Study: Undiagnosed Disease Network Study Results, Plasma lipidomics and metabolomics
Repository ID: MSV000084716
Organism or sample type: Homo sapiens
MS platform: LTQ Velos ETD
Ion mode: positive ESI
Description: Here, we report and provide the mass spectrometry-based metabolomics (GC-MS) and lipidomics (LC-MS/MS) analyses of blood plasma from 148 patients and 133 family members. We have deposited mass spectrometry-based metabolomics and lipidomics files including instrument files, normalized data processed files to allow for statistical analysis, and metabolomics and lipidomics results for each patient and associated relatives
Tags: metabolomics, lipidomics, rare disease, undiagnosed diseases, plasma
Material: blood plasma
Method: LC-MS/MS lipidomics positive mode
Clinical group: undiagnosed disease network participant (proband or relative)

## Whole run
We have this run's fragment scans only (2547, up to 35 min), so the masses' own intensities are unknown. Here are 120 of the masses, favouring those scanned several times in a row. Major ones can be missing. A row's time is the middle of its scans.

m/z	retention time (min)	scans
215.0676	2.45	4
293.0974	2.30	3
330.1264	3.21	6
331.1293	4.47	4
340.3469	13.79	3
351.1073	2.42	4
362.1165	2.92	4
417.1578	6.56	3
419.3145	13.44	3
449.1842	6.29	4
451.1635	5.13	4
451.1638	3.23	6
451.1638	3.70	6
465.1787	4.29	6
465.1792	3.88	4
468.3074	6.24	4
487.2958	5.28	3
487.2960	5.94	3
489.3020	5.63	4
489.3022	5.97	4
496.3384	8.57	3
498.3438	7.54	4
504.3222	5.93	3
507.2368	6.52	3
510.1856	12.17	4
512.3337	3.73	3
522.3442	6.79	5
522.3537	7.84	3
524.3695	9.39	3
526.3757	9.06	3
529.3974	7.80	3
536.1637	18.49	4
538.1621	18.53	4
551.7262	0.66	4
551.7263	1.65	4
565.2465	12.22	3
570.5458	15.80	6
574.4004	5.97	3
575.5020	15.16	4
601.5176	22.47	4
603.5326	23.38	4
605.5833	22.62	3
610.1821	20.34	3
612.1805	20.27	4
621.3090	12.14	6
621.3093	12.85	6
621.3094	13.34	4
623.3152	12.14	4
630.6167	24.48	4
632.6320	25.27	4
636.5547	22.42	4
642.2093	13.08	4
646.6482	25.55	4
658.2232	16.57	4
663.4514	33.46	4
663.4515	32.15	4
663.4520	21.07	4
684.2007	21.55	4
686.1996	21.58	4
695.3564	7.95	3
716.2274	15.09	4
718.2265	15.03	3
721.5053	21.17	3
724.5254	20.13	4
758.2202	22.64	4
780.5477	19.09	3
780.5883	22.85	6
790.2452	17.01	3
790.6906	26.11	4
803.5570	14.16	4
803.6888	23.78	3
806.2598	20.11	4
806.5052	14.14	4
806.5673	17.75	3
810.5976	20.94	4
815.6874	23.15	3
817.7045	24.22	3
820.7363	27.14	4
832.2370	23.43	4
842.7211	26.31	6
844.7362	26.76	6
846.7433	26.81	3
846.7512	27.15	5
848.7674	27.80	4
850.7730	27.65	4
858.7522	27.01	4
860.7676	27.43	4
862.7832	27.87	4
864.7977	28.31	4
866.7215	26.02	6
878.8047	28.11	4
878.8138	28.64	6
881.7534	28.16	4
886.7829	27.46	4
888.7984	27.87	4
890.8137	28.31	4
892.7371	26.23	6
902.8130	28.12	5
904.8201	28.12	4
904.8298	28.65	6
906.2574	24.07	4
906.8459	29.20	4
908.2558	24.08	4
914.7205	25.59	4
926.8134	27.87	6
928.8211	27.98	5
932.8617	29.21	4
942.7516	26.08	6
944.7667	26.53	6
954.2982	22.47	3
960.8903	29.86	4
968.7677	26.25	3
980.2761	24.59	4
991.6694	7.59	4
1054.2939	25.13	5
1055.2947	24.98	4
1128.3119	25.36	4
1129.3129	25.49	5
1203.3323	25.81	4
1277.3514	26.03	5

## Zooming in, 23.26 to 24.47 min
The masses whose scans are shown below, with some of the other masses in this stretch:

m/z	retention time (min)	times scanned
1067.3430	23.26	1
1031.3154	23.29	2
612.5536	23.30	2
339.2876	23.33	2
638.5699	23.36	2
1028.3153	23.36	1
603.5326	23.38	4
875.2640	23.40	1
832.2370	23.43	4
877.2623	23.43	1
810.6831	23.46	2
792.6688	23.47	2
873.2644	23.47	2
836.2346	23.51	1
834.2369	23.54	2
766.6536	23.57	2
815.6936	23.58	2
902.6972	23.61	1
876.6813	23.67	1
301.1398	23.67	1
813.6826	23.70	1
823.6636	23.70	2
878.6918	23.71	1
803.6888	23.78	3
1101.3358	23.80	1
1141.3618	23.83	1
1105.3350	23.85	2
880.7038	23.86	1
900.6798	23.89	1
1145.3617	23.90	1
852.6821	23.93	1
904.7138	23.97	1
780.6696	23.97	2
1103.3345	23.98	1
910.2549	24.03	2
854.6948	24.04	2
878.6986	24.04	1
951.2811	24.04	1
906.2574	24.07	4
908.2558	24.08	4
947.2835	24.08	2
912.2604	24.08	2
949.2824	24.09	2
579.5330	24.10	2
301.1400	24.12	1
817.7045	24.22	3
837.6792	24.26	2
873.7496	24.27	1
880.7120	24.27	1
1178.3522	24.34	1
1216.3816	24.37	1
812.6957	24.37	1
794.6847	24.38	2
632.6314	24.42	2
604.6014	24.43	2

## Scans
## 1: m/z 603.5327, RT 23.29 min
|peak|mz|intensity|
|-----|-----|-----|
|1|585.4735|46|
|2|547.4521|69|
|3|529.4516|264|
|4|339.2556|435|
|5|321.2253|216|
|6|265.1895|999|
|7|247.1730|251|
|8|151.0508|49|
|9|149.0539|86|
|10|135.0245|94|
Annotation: The ion is C39H71O4+. A better scan would help confirm this. Some main peaks are unassigned, so the spectrum may be mixed.

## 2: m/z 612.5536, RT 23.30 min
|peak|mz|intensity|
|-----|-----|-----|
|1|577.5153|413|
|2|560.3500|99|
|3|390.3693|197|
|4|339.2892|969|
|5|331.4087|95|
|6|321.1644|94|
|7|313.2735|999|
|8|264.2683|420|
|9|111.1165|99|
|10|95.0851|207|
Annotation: The ion is C37H74NO5+. Likely class: Glycerolipids. A better scan would help confirm this.
Peaks:
95.0851 = C7H11+
111.1165 = C8H15+
264.2683 = C18H34N+
313.2735 = C19H37O3+
339.2892 = C21H39O3+

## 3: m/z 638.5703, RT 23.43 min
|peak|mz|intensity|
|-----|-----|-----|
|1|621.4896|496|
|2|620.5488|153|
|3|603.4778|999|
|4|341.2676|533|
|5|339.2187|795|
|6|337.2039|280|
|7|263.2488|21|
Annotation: Ion formula probably C39H76NO5+. Some main peaks are unassigned, so the spectrum may be mixed.

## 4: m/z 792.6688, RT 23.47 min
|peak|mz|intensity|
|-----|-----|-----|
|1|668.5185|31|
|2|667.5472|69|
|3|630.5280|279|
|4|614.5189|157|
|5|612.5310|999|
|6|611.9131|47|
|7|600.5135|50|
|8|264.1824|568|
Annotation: Probably HexCer 42:2;O2, C48H91NO8, as [M+H-H2O]+. A better scan would help confirm this.
Peaks:
630.5280 = C36H72NO7+
667.5472 = C40H75O7+

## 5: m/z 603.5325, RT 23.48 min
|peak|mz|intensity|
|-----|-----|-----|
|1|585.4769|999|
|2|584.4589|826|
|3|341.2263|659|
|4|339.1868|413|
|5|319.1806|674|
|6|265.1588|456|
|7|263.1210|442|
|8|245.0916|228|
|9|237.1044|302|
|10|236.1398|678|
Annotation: The ion is C39H71O4+. A better scan would help confirm this. Some main peaks are unassigned, so the spectrum may be mixed.

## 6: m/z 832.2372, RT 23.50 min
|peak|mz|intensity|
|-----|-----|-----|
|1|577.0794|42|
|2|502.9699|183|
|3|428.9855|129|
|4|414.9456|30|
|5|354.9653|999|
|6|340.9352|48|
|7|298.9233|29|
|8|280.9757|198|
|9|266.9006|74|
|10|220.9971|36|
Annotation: Likely siloxane background ion. A better scan would help confirm this.

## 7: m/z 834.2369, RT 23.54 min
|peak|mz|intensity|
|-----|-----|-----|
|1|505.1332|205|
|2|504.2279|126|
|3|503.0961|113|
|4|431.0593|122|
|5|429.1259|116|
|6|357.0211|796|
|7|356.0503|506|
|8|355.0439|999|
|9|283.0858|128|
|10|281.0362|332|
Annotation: Likely siloxane background ion. A better scan would help confirm this.

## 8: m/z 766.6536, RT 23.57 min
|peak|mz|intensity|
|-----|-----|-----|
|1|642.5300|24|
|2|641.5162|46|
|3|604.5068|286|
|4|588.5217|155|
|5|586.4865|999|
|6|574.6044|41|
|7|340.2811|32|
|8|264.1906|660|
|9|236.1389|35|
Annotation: The ion is C46H88NO7+. A better scan would help confirm this.

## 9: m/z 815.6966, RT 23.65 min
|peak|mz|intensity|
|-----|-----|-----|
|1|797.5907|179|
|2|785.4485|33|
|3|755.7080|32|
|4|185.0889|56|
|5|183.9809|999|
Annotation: Ion formula probably C47H96N2O6P+. A better scan would help confirm this.

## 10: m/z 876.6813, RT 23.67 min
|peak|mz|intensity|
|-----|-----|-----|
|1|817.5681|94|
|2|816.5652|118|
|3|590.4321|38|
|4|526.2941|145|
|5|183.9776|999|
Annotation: Ion formula probably C52H95NO7P+. A better scan would help confirm this.

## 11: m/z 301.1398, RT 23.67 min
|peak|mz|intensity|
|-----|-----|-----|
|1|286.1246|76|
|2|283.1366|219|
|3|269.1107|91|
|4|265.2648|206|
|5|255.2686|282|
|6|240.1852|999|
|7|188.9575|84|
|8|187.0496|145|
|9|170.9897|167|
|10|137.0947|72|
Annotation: The ion is C16H22NaO4+. Another ion of the same compound would help confirm this.

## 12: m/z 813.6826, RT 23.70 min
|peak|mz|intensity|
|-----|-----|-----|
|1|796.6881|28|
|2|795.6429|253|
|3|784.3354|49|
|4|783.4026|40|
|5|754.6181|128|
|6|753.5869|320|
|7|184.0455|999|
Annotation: Ion formula probably C47H94N2O6P+. A better scan would help confirm this.

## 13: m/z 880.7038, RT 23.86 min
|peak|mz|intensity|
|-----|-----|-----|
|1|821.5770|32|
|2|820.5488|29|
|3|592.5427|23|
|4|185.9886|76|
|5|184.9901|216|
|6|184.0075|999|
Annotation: Ion formula probably C52H97NO7P+. What was isolated is the M+2 isotope of that ion.

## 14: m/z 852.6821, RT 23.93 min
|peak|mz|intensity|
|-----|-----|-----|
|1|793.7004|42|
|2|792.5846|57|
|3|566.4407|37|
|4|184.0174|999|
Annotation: Ion formula probably C50H95NO7P+. A better scan would help confirm this.

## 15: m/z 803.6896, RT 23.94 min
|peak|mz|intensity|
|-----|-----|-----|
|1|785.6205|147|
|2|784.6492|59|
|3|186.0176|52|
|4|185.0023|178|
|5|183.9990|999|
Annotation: Ion formula probably C46H94N2O6P+. What was isolated is the M+2 isotope of that ion.

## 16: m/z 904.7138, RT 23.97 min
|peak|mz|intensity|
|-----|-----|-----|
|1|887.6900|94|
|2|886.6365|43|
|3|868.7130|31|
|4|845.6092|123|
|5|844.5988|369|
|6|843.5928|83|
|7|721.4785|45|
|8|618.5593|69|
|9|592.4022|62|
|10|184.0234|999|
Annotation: Ion formula probably C54H99NO7P+. A better scan would help confirm this.

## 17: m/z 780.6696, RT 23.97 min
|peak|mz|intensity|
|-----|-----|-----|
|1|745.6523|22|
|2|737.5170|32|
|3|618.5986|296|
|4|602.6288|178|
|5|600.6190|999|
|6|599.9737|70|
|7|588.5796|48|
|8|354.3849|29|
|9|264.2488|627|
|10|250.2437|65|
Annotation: Ion C47H90NO7+, likely [M+H-H2O]+ of C47H91NO8; structure open. Likely class: Sphingolipids. A better scan would help confirm this.
Peaks:
618.5986 = C44H76N+

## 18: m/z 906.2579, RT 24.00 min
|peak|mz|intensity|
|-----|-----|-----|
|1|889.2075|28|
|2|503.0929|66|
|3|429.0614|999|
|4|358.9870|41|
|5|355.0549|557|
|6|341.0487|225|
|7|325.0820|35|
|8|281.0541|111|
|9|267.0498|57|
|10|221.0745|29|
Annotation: Likely siloxane background ion. A better scan would help confirm this.

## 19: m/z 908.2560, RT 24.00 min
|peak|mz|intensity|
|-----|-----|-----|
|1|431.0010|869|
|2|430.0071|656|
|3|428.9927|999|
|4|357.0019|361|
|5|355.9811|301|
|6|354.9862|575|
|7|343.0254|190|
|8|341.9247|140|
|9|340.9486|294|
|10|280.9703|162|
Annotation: Likely siloxane background ion. A better scan would help confirm this.

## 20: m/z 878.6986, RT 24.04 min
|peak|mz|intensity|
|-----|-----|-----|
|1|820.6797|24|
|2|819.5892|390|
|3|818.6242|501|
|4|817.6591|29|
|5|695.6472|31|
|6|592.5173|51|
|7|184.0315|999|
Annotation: Ion C52H97NO7P+, likely [M+H]+ of C52H96NO7P; structure open. A better scan would help confirm this.

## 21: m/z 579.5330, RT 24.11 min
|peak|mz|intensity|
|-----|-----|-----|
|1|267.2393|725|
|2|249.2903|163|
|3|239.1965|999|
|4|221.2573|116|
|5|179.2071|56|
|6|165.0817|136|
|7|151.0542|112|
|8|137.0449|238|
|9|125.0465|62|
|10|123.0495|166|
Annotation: The ion is C37H71O4+. A better scan would help confirm this.

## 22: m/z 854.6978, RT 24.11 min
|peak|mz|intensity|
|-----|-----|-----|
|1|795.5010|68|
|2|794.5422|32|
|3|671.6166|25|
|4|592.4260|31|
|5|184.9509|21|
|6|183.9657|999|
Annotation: Ion formula probably C50H97NO7P+. A better scan would help confirm this.

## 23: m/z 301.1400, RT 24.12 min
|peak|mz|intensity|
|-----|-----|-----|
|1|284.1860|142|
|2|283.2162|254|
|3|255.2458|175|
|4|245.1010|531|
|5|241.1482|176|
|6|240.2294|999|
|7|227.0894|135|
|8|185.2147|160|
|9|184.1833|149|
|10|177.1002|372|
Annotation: The ion is C16H22NaO4+. Another ion of the same compound would help confirm this.

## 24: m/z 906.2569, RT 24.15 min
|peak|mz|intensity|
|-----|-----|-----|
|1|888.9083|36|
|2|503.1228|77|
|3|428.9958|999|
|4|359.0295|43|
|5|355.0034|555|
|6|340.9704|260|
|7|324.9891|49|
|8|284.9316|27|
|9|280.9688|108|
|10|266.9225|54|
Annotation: Likely siloxane background ion. A better scan would help confirm this.

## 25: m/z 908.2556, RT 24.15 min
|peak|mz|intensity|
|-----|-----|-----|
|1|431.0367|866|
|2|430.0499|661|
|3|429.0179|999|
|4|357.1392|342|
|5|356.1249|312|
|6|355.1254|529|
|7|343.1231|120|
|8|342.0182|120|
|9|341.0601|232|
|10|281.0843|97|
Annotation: Likely siloxane background ion. A better scan would help confirm this.

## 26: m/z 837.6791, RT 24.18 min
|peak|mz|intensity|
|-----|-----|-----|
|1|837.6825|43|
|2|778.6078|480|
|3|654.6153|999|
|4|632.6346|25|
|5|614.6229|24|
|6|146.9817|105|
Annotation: Probably SM 42:1;O2, C47H95N2O6P, as [M+Na]+.
Peaks:
146.9817 = C2H5NaO4P+
778.6078 = C44H86NNaO6P+
837.6825 = precursor

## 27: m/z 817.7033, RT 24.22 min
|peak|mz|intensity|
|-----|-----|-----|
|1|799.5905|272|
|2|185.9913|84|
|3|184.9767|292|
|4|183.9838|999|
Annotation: Ion formula probably C47H96N2O6P+. What was isolated is the M+2 isotope of that ion.

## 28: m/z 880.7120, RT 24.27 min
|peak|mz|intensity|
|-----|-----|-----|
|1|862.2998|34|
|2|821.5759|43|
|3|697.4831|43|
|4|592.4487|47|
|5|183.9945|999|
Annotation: Tentatively the lipid PC 44:2 (C52H100NO8P, [M+H-H2O]+).
Peaks:
592.4487 = C35H63NO4P+

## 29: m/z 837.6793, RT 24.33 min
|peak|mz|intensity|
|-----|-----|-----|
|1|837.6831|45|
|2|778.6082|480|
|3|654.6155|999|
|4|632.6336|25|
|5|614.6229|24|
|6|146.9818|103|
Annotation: Probably SM 42:1;O2, C47H95N2O6P, as [M+Na]+.
Peaks:
146.9818 = C2H5NaO4P+
778.6082 = C44H86NNaO6P+
837.6831 = precursor

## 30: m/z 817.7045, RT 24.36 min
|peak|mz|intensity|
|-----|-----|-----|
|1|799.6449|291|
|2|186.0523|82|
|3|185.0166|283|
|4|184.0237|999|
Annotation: Ion formula probably C47H96N2O6P+. What was isolated is the M+2 isotope of that ion.

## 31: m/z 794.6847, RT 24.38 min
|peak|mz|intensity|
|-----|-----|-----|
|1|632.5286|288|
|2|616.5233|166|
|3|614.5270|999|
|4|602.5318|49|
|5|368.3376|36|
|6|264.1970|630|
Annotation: The ion is C48H92NO7+. A better scan would help confirm this. Some main peaks are unassigned, so the spectrum may be mixed.

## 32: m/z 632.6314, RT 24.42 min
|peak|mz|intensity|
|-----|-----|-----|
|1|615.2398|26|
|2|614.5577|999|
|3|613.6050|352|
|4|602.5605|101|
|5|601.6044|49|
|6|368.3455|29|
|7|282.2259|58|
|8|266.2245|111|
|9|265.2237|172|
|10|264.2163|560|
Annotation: The ion is C42H82NO2+. A better scan would help confirm this. Some main peaks are unassigned, so the spectrum may be mixed.

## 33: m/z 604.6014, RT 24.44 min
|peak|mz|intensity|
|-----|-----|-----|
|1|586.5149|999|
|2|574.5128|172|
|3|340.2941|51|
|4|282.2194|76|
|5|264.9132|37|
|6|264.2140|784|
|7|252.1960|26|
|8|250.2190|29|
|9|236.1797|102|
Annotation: Ion formula probably C40H78NO2+. A better scan would help confirm this. Some main peaks are unassigned, so the spectrum may be mixed.

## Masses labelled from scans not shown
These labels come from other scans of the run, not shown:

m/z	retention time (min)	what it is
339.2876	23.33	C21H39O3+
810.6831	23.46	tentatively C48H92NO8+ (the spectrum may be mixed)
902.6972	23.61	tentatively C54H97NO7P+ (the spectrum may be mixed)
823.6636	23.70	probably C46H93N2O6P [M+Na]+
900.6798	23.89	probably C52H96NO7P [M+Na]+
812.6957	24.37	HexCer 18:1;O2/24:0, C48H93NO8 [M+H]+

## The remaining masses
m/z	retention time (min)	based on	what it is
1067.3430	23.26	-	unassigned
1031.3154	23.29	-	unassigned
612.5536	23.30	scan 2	probably C37H74NO5+
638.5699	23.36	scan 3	tentatively C39H76NO5+ (the spectrum may be mixed)
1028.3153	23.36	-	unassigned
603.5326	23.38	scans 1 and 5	probably C39H71O4+ (the spectrum may be mixed)
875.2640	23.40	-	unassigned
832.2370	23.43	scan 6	probably a siloxane background ion
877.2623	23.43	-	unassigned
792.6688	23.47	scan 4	likely HexCer 42:2;O2, C48H91NO8 [M+H-H2O]+
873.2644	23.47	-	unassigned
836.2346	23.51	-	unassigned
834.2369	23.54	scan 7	probably a siloxane background ion
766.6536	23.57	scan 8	probably C46H88NO7+
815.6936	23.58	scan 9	tentatively C47H96N2O6P+
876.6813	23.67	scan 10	tentatively C52H95NO7P+
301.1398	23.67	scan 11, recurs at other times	probably C16H22NaO4+ (perhaps background, or a peak's tail)
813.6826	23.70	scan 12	tentatively C47H94N2O6P+
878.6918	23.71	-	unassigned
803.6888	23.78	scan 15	perhaps an isotope peak of C46H94N2O6P+
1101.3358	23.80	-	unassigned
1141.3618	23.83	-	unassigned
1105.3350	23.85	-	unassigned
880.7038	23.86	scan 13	perhaps an isotope peak of C52H97NO7P+
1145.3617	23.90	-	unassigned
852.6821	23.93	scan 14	tentatively C50H95NO7P+
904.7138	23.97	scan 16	tentatively C54H99NO7P+
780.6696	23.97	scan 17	probably C47H91NO8 [M+H-H2O]+
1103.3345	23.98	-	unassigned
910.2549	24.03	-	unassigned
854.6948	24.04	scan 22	tentatively C50H97NO7P+
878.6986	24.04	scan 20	probably C52H96NO7P [M+H]+
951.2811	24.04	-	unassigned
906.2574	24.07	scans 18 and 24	probably a siloxane background ion
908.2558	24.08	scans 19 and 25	probably a siloxane background ion
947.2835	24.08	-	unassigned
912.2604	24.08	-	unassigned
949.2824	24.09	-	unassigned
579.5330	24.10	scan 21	probably C37H71O4+
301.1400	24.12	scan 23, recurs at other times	probably C16H22NaO4+ (perhaps background, or a peak's tail)
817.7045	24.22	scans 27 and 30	perhaps an isotope peak of C47H96N2O6P+
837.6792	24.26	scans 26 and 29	likely SM 42:1;O2, C47H95N2O6P [M+Na]+
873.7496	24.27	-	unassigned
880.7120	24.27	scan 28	tentatively PC 44:2, C52H100NO8P [M+H-H2O]+
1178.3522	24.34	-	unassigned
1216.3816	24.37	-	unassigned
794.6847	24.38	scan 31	probably C48H92NO7+ (the spectrum may be mixed)
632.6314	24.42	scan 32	probably C42H82NO2+ (the spectrum may be mixed)
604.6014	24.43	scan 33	tentatively C40H78NO2+ (the spectrum may be mixed)